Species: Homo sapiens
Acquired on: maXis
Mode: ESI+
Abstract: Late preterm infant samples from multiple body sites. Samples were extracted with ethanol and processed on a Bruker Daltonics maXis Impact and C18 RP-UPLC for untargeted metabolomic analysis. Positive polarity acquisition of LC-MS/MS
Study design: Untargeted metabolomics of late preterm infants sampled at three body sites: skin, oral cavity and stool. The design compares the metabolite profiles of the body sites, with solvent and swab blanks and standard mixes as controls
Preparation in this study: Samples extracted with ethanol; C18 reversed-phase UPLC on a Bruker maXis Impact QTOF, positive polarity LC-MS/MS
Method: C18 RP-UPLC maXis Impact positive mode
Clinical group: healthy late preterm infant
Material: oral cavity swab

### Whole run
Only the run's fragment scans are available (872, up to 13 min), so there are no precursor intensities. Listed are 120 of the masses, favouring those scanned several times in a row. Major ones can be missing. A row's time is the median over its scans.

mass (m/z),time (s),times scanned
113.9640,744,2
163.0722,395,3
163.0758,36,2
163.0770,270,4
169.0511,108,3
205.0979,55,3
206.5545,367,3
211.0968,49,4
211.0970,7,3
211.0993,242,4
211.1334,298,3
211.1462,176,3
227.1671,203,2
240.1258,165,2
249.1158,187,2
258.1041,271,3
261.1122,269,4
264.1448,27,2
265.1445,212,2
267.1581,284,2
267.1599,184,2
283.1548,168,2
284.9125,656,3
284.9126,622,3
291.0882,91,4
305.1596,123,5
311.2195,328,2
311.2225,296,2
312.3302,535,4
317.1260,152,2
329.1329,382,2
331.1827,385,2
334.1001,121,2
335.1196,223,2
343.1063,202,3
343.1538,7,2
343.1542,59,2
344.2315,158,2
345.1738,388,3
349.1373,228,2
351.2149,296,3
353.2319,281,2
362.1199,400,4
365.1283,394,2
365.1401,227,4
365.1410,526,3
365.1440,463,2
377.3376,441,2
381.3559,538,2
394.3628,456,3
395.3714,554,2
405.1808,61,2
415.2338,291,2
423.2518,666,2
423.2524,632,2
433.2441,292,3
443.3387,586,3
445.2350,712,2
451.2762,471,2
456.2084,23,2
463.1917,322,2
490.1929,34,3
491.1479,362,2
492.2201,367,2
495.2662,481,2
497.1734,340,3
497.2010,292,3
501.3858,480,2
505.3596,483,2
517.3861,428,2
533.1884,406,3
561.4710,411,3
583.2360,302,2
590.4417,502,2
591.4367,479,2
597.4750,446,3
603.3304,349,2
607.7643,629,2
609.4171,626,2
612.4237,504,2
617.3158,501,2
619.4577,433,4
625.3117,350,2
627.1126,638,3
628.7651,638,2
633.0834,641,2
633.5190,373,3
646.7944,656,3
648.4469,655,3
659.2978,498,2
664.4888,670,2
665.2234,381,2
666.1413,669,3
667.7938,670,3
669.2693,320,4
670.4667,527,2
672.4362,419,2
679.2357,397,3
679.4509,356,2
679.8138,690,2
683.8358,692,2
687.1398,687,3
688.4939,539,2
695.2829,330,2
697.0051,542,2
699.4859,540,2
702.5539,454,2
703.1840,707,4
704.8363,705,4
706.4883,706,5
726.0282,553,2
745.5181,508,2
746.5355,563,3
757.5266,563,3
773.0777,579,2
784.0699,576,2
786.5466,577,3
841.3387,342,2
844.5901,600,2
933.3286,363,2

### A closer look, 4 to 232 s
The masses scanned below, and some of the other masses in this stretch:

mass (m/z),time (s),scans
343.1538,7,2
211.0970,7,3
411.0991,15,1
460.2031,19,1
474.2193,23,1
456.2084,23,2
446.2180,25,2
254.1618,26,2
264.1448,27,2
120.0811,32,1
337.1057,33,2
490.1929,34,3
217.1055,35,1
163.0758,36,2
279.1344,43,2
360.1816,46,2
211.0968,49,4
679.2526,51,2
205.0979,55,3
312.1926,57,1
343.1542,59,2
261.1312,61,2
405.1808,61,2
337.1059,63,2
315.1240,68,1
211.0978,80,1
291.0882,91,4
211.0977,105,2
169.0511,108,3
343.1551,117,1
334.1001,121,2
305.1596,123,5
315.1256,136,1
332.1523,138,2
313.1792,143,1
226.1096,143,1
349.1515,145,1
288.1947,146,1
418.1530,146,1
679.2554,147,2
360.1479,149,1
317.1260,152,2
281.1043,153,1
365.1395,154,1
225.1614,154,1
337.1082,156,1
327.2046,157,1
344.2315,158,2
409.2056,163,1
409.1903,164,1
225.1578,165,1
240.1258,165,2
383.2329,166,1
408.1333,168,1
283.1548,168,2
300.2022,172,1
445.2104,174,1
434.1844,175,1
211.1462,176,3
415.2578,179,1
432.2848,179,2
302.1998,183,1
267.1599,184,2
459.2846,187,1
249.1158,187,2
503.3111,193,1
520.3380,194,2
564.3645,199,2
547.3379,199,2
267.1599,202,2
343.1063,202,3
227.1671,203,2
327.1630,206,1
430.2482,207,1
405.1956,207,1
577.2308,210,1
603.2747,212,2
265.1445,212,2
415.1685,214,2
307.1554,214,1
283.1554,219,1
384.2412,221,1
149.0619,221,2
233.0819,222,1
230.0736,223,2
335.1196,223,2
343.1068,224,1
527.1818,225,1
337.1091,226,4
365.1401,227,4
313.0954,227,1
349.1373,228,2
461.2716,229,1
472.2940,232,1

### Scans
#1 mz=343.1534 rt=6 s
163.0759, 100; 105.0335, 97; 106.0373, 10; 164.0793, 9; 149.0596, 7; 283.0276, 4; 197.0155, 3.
[M+H]+ of C20H22O5; best candidate, uncertain: Di(propylene glycol) dibenzoate, CC(COCC(C)OC(=O)c1ccccc1)OC(=O)c1ccccc1. (p = 0.61). Class: Benzene and substituted derivatives.
Fragment ions:
- 163.0759 = C10H11O2+
- 149.0596 = C9H9O2+
- 105.0335 = C7H5O+
Ranked candidates for C20H22O5 [M+H]+:
- 0.61 Di(propylene glycol) dibenzoate, CC(COCC(C)OC(=O)c1ccccc1)OC(=O)c1ccccc1
- 0.11 2-(2-benzoyloxypropoxy)propyl benzoate, CC(COC(=O)c1ccccc1)OCC(C)OC(=O)c1ccccc1
- 0.10 3-(3-benzoyloxypropoxy)propyl benzoate, O=C(OCCCOCCCOC(=O)c1ccccc1)c1ccccc1
- 0.09 2-(1-benzoyloxypropan-2-yloxy)propyl benzoate, CC(COC(=O)c1ccccc1)OC(C)COC(=O)c1ccccc1
- 0.09 something else

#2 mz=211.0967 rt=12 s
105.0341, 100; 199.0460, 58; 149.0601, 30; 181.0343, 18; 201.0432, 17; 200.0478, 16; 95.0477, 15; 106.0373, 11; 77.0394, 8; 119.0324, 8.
Likely 2-(2-Hydroxyethoxy)ethyl benzoate, O=C(OCCOCCO)c1ccccc1 (C11H14O4, [M+H]+).

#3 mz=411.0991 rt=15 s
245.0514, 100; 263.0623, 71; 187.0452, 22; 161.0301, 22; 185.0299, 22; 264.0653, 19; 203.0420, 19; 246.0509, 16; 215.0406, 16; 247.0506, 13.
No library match. Tentative formulas, best first: C15H25O9P2+, score 0.32.

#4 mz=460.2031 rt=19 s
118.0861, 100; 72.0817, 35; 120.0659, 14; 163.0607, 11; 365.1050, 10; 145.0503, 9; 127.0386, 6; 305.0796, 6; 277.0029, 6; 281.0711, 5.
Ion formula probably C17H34NO13+. A better scan would help confirm this. (p = 0.77).
Fragment ions:
- 163.0607 = C6H11O5+
- 145.0503 = C6H9O4+
- 127.0386 = C6H7O3+

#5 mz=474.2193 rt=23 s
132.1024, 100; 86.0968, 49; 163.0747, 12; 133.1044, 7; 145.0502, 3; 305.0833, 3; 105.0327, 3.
Ion formula probably C18H36NO13+. This ion alone may not settle the call. (p = 0.88).
Fragment ions:
- 163.0747 = C10H11O2+
- 132.1024 = C6H14NO2+
- 86.0968 = C5H12N+

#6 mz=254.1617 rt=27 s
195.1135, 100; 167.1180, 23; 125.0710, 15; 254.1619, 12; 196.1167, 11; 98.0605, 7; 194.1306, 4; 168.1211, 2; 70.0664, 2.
[M+H]+ of C11H19N5O2; a weak lead is Verpacamide A, NC(N)=NCCCC1NC(=O)C2CCCN2C1=O or something close to it. (p = 0.58). Class: Carboxylic acids and derivatives.
Fragment ions:
- 254.1619 = precursor
- 195.1135 = C10H15N2O2+ (loss of CH5N3)
- 194.1306 = C10H16N3O+ (loss of CH4N2O)
- 167.1180 = C9H15N2O+ (loss of C2H5N3O)
- 125.0710 = C6H9N2O+
- 98.0605 = C5H8NO+

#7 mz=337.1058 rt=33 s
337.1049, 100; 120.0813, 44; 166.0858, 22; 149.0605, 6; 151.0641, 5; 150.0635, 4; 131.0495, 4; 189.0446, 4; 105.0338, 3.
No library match. Tentative formulas, best first: C15H17N2O7+, score 0.15.

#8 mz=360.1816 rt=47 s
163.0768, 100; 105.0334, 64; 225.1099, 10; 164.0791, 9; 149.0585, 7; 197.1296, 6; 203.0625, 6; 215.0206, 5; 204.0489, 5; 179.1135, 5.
[M+NH4]+ of C20H22O5; best candidate, uncertain: Di(propylene glycol) dibenzoate, CC(COCC(C)OC(=O)c1ccccc1)OC(=O)c1ccccc1. (p = 0.61). Class: Benzene and substituted derivatives.
Fragment ions:
- 163.0768 = C10H11O2+
- 105.0334 = C7H5O+
Ranked candidates for C20H22O5 [M+NH4]+:
- 0.61 Di(propylene glycol) dibenzoate, CC(COCC(C)OC(=O)c1ccccc1)OC(=O)c1ccccc1
- 0.14 2-(2-benzoyloxypropoxy)propyl benzoate, CC(COC(=O)c1ccccc1)OCC(C)OC(=O)c1ccccc1
- 0.06 2-(1-benzoyloxypropan-2-yloxy)propyl benzoate, CC(COC(=O)c1ccccc1)OC(C)COC(=O)c1ccccc1
- 0.04 3-(3-benzoyloxypropoxy)propyl benzoate, O=C(OCCCOCCCOC(=O)c1ccccc1)c1ccccc1
- 0.15 something else

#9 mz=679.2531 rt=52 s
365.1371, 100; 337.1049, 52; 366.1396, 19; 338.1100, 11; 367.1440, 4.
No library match. Tentative formulas, best first: C40H39O10+, score 0.17.

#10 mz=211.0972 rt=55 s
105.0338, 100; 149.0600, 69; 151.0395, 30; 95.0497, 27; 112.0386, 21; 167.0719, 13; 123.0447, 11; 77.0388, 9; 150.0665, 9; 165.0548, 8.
[M+H]+ of C11H14O4; a weak lead is 2-(2-Hydroxyethoxy)ethyl benzoate, O=C(OCCOCCO)c1ccccc1 or something close to it. (p = 0.51). Class: Benzene and substituted derivatives.
Fragment ions:
- 167.0719 = C9H11O3+ (loss of C2H4O)
- 165.0548 = C9H9O3+ (loss of C2H6O)
- 151.0395 = C8H7O3+ (loss of C3H8O)
- 149.0600 = C9H9O2+ (loss of C2H6O2)
- 123.0447 = C7H7O2+ (loss of C4H8O2)
- 105.0338 = C7H5O+
- 95.0497 = C6H7O+
- 77.0388 = C6H5+
Ranked candidates for C11H14O4 [M+H]+:
- 0.39 2-(2-Hydroxyethoxy)ethyl benzoate, O=C(OCCOCCO)c1ccccc1
- 0.61 something else

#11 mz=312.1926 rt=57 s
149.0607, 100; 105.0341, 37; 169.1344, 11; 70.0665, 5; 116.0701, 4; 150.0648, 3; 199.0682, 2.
[M+H]+ of C15H25N3O4; probably Val-pro-pro, CC(C)C(N)C(=O)N1CCCC1C(=O)N1CCCC1C(=O)O or a near isomer. A better scan would help confirm this. (p = 0.72).
Fragment ions:
- 169.1344 = C9H17N2O+
- 149.0607 = C9H9O2+
- 105.0341 = C7H5O+
- 70.0665 = C4H8N+

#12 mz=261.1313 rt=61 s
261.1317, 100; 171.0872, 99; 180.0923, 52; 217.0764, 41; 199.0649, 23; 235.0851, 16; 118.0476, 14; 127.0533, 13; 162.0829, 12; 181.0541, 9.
Ion formula probably C10H22NaO6+. This ion alone may not settle the call.

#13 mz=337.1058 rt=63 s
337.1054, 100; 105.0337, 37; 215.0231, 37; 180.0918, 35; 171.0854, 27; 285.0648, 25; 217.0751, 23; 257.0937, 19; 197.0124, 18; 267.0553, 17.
Ion formula probably C18H18NaO5+. A better scan would help confirm this.

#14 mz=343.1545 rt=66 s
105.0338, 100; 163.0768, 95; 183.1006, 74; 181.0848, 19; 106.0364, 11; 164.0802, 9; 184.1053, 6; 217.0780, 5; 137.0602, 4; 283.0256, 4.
[M+H]+ of C20H22O5; a weak lead is Di(propylene glycol) dibenzoate, CC(COCC(C)OC(=O)c1ccccc1)OC(=O)c1ccccc1 or something close to it. (p = 0.62).
Fragment ions:
- 183.1006 = C10H15O3+
- 163.0768 = C10H11O2+
- 137.0602 = C8H9O2+
- 105.0338 = C7H5O+
Ranked candidates for C20H22O5 [M+H]+:
- 0.31 Di(propylene glycol) dibenzoate, CC(COCC(C)OC(=O)c1ccccc1)OC(=O)c1ccccc1
- 0.20 2-(2-benzoyloxypropoxy)propyl benzoate, CC(COC(=O)c1ccccc1)OCC(C)OC(=O)c1ccccc1
- 0.10 3-(3-benzoyloxypropoxy)propyl benzoate, O=C(OCCCOCCCOC(=O)c1ccccc1)c1ccccc1
- 0.04 3-(2-benzoyloxypropoxy)propyl benzoate, CC(COCCCOC(=O)c1ccccc1)OC(=O)c1ccccc1
- 0.35 something else

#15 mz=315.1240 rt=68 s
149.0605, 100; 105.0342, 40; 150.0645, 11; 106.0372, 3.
[M+H]+ of C18H18O5; best candidate, uncertain: Diethylene glycol dibenzoate, O=C(OCCOCCOC(=O)c1ccccc1)c1ccccc1. (p = 0.56).
Fragment ions:
- 149.0605 = C9H9O2+
- 105.0342 = C7H5O+
Ranked candidates for C18H18O5 [M+H]+:
- 0.56 Diethylene glycol dibenzoate, O=C(OCCOCCOC(=O)c1ccccc1)c1ccccc1
- 0.44 something else

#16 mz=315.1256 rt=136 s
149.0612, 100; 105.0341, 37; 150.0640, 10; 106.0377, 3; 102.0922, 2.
[M+H]+ of C18H18O5; probably Diethylene glycol dibenzoate, O=C(OCCOCCOC(=O)c1ccccc1)c1ccccc1 or a near isomer. (p = 0.89).
Fragment ions:
- 149.0612 = C9H9O2+
- 105.0341 = C7H5O+
Ranked candidates for C18H18O5 [M+H]+:
- 0.48 Diethylene glycol dibenzoate, O=C(OCCOCCOC(=O)c1ccccc1)c1ccccc1
- 0.52 something else

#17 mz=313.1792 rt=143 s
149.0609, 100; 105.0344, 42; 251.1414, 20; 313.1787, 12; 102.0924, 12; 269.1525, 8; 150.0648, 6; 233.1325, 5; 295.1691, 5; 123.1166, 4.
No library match. Tentative formulas, best first: C15H25N2O5+, score 0.14.

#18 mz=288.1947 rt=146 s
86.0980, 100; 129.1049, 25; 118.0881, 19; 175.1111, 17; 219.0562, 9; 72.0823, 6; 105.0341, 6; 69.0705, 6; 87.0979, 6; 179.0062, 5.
[M+H]+ of C13H25N3O4; a weak lead is Ile-Gly-Val, CCC(C)C(N)C(=O)NCC(=O)NC(C(=O)O)C(C)C or something close to it. (p = 0.54). Class: Polypeptides.
Fragment ions:
- 129.1049 = C6H13N2O+
- 118.0881 = C5H12NO2+
- 105.0341 = C7H5O+
- 86.0980 = C5H12N+
- 72.0823 = C4H10N+
- 69.0705 = C5H9+

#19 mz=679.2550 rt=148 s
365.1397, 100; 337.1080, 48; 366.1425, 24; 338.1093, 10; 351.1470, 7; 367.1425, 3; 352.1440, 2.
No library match. Tentative formulas, best first: C40H39O10+, score 0.22.

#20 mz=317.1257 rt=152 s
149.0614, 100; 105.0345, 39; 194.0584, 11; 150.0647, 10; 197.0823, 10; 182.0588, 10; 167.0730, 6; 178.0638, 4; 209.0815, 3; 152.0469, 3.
[M+H]+ of C18H18O5; best candidate, uncertain: Diethylene glycol dibenzoate, O=C(OCCOCCOC(=O)c1ccccc1)c1ccccc1. The selected precursor is its M+2 isotope peak. (p = 0.59)

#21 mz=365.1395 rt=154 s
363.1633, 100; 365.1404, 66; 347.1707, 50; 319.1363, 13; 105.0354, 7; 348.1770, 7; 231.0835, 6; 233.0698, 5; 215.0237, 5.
The ion is C20H22NaO5+. This ion alone may not settle the call. Much of the strong signal is not assigned to this ion.

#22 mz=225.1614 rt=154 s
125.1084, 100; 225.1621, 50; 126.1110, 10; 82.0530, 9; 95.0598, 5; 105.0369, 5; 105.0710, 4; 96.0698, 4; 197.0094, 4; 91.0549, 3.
C12H21N2O2+; most likely C12H20N2O2 as [M+H]+. No structure assigned. (p = 0.86).
Fragment ions:
- 225.1621 = precursor
- 125.1084 = C7H13N2+
- 105.0710 = C8H9+
- 95.0598 = C5H7N2+

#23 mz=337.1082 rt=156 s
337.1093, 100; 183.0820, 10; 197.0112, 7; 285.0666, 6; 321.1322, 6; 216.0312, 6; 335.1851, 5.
Ion formula probably C18H18NaO5+. A better scan would help confirm this.

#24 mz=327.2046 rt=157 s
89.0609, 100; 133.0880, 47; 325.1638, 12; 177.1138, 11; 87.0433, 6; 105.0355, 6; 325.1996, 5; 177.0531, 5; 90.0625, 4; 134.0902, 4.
Likely heptaethylene glycol, OCCOCCOCCOCCOCCOCCOCCO (C14H30O8, [M+H]+). (p = 0.85). Class: Organooxygen compounds. A better scan would help confirm this.
Fragment ions:
- 177.1138 = C8H17O4+ from *CCOCCOCCOCCO
- 133.0880 = C6H13O3+ from *CCOCCOCCO
- 105.0355 = C7H5O+
- 89.0609 = C4H9O2+ from *CCOCCO
- 87.0433 = C4H7O2+
Ranked candidates for C14H30O8 [M+H]+:
- 0.85 heptaethylene glycol, OCCOCCOCCOCCOCCOCCOCCO
- 0.15 something else

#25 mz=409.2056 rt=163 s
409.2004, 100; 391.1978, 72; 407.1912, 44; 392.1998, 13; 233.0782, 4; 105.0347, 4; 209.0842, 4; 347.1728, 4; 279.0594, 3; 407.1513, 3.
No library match. Tentative formulas, best first: C23H26FN4O2+, score 0.64; C20H27F2N4O3+, score 0.13. The first would be C23H25FN4O2 as [M+H]+. Under C23H26FN4O2+: peaks explained: 391.1978 C23H24FN4O+, 347.1728 C21H20FN4+, 279.0594 C16H8FN2O2+, 233.0782 C17H10F+. Mass differences fit H2O to 391.1978.

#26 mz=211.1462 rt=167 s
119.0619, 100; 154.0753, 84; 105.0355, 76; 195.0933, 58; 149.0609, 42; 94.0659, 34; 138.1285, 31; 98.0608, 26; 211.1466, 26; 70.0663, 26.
The ion is C11H19N2O2+. (p = 0.94). Class: Carboxylic acids and derivatives. A better scan would help confirm this.
Fragment ions:
- 211.1466 = precursor
- 138.1285 = C9H16N+ (loss of C2H3NO2)
- 105.0355 = C7H5O+
- 98.0608 = C5H8NO+
- 94.0659 = C6H8N+
- 70.0663 = C4H8N+

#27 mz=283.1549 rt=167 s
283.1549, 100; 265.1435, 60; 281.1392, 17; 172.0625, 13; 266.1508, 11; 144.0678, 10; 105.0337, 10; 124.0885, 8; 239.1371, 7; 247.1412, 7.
Ion formula probably C15H23O5+. A better scan would help confirm this. (p = 0.69).
Fragment ions:
- 283.1549 = precursor
- 265.1435 = C15H21O4+ (loss of H2O)
- 105.0337 = C7H5O+

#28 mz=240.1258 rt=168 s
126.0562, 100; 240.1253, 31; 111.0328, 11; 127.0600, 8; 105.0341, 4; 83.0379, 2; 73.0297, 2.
C12H18NO4+; most likely C12H17NO4 as [M+H]+. No structure assigned. (p = 0.74).
Fragment ions:
- 240.1253 = precursor
- 126.0562 = C6H8NO2+

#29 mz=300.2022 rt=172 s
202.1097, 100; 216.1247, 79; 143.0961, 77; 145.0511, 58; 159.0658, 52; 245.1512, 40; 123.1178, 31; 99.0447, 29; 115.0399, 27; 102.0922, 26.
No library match. Formula: undetermined.

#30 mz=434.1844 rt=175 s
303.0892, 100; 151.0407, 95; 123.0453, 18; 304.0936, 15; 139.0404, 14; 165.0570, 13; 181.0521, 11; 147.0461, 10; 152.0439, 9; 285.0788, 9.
Ion formula probably C22H28NO8+. (p = 0.66).
Fragment ions:
- 303.0892 = C16H15O6+
- 285.0788 = C16H13O5+
- 181.0521 = C9H9O4+
- 165.0570 = C9H9O3+
- 151.0407 = C8H7O3+
- 147.0461 = C9H7O2+
- 139.0404 = C7H7O3+
- 123.0453 = C7H7O2+

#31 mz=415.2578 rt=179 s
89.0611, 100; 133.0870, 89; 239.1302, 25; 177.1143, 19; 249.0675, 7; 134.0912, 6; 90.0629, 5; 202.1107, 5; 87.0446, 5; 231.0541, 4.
Likely Nonaethylene glycol, OCCOCCOCCOCCOCCOCCOCCOCCOCCO (C18H38O10, [M+H]+). (p = 0.78). Class: Organooxygen compounds.
Fragment ions:
- 177.1143 = C8H17O4+ from *CCOCCOCCOCCO
- 133.0870 = C6H13O3+ from *CCOCCOCCO
- 89.0611 = C4H9O2+ from *CCOCCO
- 87.0446 = C4H7O2+
Ranked candidates for C18H38O10 [M+H]+:
- 0.78 Nonaethylene glycol, OCCOCCOCCOCCOCCOCCOCCOCCOCCO
- 0.22 something else

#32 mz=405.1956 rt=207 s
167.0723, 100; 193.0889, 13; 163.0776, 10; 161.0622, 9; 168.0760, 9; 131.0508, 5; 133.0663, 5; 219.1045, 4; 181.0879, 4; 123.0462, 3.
The ion is C22H29O7+. (p = 1.00).
Fragment ions:
- 219.1045 = C13H15O3+
- 193.0889 = C11H13O3+
- 167.0723 = C9H11O3+
- 163.0776 = C10H11O2+
- 161.0622 = C10H9O2+
- 133.0663 = C9H9O+
- 131.0508 = C9H7O+

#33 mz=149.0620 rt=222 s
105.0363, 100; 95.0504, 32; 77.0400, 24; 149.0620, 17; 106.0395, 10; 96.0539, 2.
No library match. Tentative formulas, best first: C6H13O2S+, score 0.39.

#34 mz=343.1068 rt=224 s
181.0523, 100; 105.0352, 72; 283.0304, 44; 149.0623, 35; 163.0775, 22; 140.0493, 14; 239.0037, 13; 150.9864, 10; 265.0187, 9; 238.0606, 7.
C15H19O9+; most likely C15H20O10 as [M+H-H2O]+. No structure assigned. A better scan would help confirm this. (p = 0.70).
Fragment ions:
- 181.0523 = C9H9O4+
- 163.0775 = C10H11O2+
- 149.0623 = C9H9O2+
- 105.0352 = C7H5O+
Ranked candidates for C15H20O10 [M+H-H2O]+:
- 0.44 COc1cc(C(=O)OCC2OC(O)C(O)C(O)C2O)cc(OC)c1O
- 0.07 Benzoic acid + 1O, 2MeO, O-Hex, COc1cc(C(=O)OC2OC(CO)C(O)C(O)C2O)cc(OC)c1O
- 0.49 something else

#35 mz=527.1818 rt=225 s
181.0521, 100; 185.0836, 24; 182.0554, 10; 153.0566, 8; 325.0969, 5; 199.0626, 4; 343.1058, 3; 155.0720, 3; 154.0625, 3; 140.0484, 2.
[M+H]+ of C24H30O13; a weak lead is COc1cc(C(=O)OCC2OC(Oc3cc(OC)c(OC)c(OC)c3)C(O)C(O)C2O)cc(OC)c1O or something close to it. (p = 0.53). Class: Tannins.
Fragment ions:
- 325.0969 = C15H17O8+
- 199.0626 = C9H11O5+
- 185.0836 = C9H13O4+
- 181.0521 = C9H9O4+
- 153.0566 = C8H9O3+
Ranked candidates for C24H30O13 [M+H]+:
- 0.12 COc1cc(C(=O)OCC2OC(Oc3cc(OC)c(OC)c(OC)c3)C(O)C(O)C2O)cc(OC)c1O
- 0.04 COc1cc(OC)c(OC2OC(COC(=O)c3cc(OC)c(O)c(OC)c3)C(O)C(O)C2O)c(OC)c1 (in silico)
- 0.84 something else

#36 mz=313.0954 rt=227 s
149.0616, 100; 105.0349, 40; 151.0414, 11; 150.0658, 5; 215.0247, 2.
C14H17O8+; most likely C14H16O8 as [M+H]+. No structure assigned. (p = 0.72).
Fragment ions:
- 151.0414 = C8H7O3+
- 149.0616 = C9H9O2+
- 105.0349 = C7H5O+

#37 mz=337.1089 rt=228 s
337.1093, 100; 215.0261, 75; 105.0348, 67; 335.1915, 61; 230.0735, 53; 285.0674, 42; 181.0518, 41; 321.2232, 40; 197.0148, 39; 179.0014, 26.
Ion formula probably C18H18NaO5+. A better scan would help confirm this. Much of the strong signal is not assigned to this ion.

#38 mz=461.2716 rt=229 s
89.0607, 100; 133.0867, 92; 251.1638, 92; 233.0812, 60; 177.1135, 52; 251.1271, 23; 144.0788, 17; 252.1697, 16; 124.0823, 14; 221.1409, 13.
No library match. Formula: undetermined. Low-mass fragments fit 89.0607 C4H9O2+.

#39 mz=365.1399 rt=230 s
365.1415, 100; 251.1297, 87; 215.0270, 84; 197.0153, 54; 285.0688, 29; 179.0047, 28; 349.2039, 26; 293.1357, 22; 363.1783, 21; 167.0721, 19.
Ion formula probably C20H22NaO5+. A better scan would help confirm this.

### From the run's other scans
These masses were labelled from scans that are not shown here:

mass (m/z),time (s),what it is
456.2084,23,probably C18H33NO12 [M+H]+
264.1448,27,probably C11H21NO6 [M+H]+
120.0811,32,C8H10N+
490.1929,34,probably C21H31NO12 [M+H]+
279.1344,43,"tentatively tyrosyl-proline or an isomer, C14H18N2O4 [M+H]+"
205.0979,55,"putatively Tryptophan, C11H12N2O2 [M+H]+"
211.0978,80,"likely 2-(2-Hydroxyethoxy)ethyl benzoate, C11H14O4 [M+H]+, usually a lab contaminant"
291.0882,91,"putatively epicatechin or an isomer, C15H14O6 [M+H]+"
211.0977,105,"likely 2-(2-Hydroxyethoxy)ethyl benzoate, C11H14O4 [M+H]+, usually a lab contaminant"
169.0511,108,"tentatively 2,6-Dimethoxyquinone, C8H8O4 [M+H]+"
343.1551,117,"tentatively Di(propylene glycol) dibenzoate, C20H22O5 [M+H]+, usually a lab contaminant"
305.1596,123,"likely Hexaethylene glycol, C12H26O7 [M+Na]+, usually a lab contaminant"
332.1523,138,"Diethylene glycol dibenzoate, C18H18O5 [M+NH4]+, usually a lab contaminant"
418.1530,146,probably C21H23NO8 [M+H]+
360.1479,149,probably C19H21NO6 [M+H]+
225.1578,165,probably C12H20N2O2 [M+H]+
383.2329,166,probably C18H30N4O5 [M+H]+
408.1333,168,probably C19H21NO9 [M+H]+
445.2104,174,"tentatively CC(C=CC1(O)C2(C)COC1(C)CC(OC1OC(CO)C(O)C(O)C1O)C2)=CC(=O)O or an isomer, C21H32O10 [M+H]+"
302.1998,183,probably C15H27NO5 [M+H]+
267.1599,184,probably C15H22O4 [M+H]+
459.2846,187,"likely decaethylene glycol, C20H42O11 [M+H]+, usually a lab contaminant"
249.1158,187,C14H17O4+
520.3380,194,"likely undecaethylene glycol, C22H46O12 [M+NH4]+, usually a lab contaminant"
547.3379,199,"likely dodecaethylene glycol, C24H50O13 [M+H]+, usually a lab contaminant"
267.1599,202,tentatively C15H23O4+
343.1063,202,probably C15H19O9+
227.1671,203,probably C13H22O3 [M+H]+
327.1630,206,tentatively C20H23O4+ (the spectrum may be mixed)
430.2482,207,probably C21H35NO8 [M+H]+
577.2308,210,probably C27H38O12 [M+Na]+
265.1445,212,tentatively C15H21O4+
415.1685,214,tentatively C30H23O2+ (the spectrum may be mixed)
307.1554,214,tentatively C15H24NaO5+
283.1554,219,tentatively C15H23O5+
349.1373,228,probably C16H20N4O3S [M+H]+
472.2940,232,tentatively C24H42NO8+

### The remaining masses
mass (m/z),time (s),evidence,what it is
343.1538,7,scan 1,"tentatively Di(propylene glycol) dibenzoate, C20H22O5 [M+H]+, usually a lab contaminant"
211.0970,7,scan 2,"likely 2-(2-Hydroxyethoxy)ethyl benzoate, C11H14O4 [M+H]+, usually a lab contaminant"
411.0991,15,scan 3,unknown
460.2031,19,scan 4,tentatively C17H34NO13+
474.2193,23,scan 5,tentatively C18H36NO13+
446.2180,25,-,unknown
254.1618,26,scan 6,"tentatively Verpacamide A or an isomer, C11H19N5O2 [M+H]+"
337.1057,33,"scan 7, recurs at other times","unknown (perhaps background, or a peak's tail)"
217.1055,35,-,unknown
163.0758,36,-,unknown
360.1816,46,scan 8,"tentatively Di(propylene glycol) dibenzoate, C20H22O5 [M+NH4]+, usually a lab contaminant"
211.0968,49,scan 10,"tentatively 2-(2-Hydroxyethoxy)ethyl benzoate or an isomer, C11H14O4 [M+H]+, usually a lab contaminant"
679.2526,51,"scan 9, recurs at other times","unknown (perhaps background, or a peak's tail)"
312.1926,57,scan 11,"likely Val-pro-pro or an isomer, C15H25N3O4 [M+H]+"
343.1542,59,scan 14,"tentatively Di(propylene glycol) dibenzoate or an isomer, C20H22O5 [M+H]+, usually a lab contaminant"
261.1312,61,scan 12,tentatively C10H22NaO6+
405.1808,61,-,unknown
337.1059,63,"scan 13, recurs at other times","tentatively C18H18NaO5+ (perhaps background, or a peak's tail)"
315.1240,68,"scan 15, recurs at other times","tentatively Diethylene glycol dibenzoate, C18H18O5 [M+H]+, usually a lab contaminant (perhaps background, or a peak's tail)"
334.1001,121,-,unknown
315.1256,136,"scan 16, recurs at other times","likely Diethylene glycol dibenzoate or an isomer, C18H18O5 [M+H]+, usually a lab contaminant (perhaps background, or a peak's tail)"
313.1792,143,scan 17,unknown
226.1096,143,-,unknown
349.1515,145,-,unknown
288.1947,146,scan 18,"tentatively Ile-Gly-Val or an isomer, C13H25N3O4 [M+H]+"
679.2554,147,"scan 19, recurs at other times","unknown (perhaps background, or a peak's tail)"
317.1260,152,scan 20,perhaps an isotope peak of C18H19O5+
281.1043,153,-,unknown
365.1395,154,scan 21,probably C20H22NaO5+ (the spectrum may be mixed)
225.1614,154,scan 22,probably C12H20N2O2 [M+H]+
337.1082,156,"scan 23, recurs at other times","tentatively C18H18NaO5+ (perhaps background, or a peak's tail)"
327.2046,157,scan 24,"likely heptaethylene glycol, C14H30O8 [M+H]+, usually a lab contaminant"
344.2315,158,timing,"probably [M+NH4]+ of the molecule that gives 327.2046 (likely heptaethylene glycol), usually a lab contaminant"
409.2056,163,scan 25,unknown
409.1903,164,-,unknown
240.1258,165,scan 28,probably C12H17NO4 [M+H]+
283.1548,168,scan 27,tentatively C15H23O5+
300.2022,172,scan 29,unknown
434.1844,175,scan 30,tentatively C22H28NO8+
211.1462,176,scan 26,probably C11H19N2O2+
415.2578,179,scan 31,"likely Nonaethylene glycol, C18H38O10 [M+H]+, usually a lab contaminant"
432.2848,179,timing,"probably [M+NH4]+ of the molecule that gives 415.2578 (likely Nonaethylene glycol), usually a lab contaminant"
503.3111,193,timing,"probably [M+H]+ of the molecule that gives 520.3380 (likely undecaethylene glycol), usually a lab contaminant"
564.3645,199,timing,"probably [M+NH4]+ of the molecule that gives 547.3379 (likely dodecaethylene glycol), usually a lab contaminant"
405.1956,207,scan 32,C22H29O7+
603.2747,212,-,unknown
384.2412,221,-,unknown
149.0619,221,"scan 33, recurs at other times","unknown (perhaps background, or a peak's tail)"
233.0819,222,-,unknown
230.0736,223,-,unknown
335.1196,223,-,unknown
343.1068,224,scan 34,probably C15H20O10 [M+H-H2O]+
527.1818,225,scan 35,"tentatively COc1cc(C(=O)OCC2OC(Oc3cc(OC)c(OC)c(OC)c3)C(O)C(O)C2O)cc(OC)c1O or an isomer, C24H30O13 [M+H]+"
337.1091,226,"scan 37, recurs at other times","tentatively C18H18NaO5+ (the spectrum may be mixed) (perhaps background, or a peak's tail)"
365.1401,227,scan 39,tentatively C20H22NaO5+
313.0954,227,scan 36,probably C14H16O8 [M+H]+
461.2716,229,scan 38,unknown

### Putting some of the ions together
- At 157 s, 2 masses probably come from one molecule, likely heptaethylene glycol (C14H30O8), usually a lab contaminant: 327.2046 [M+H]+ and 344.2315 [M+NH4]+.
- At 179 s, 2 masses probably come from one molecule, likely Nonaethylene glycol (C18H38O10), usually a lab contaminant: 415.2578 [M+H]+ and 432.2848 [M+NH4]+.
- At 194 s, 2 masses probably come from one molecule, likely undecaethylene glycol (C22H46O12), usually a lab contaminant: 520.3380 [M+NH4]+ and 503.3111 [M+H]+.
- At 199 s, 2 masses probably come from one molecule, likely dodecaethylene glycol (C24H50O13), usually a lab contaminant: 547.3379 [M+H]+ and 564.3645 [M+NH4]+.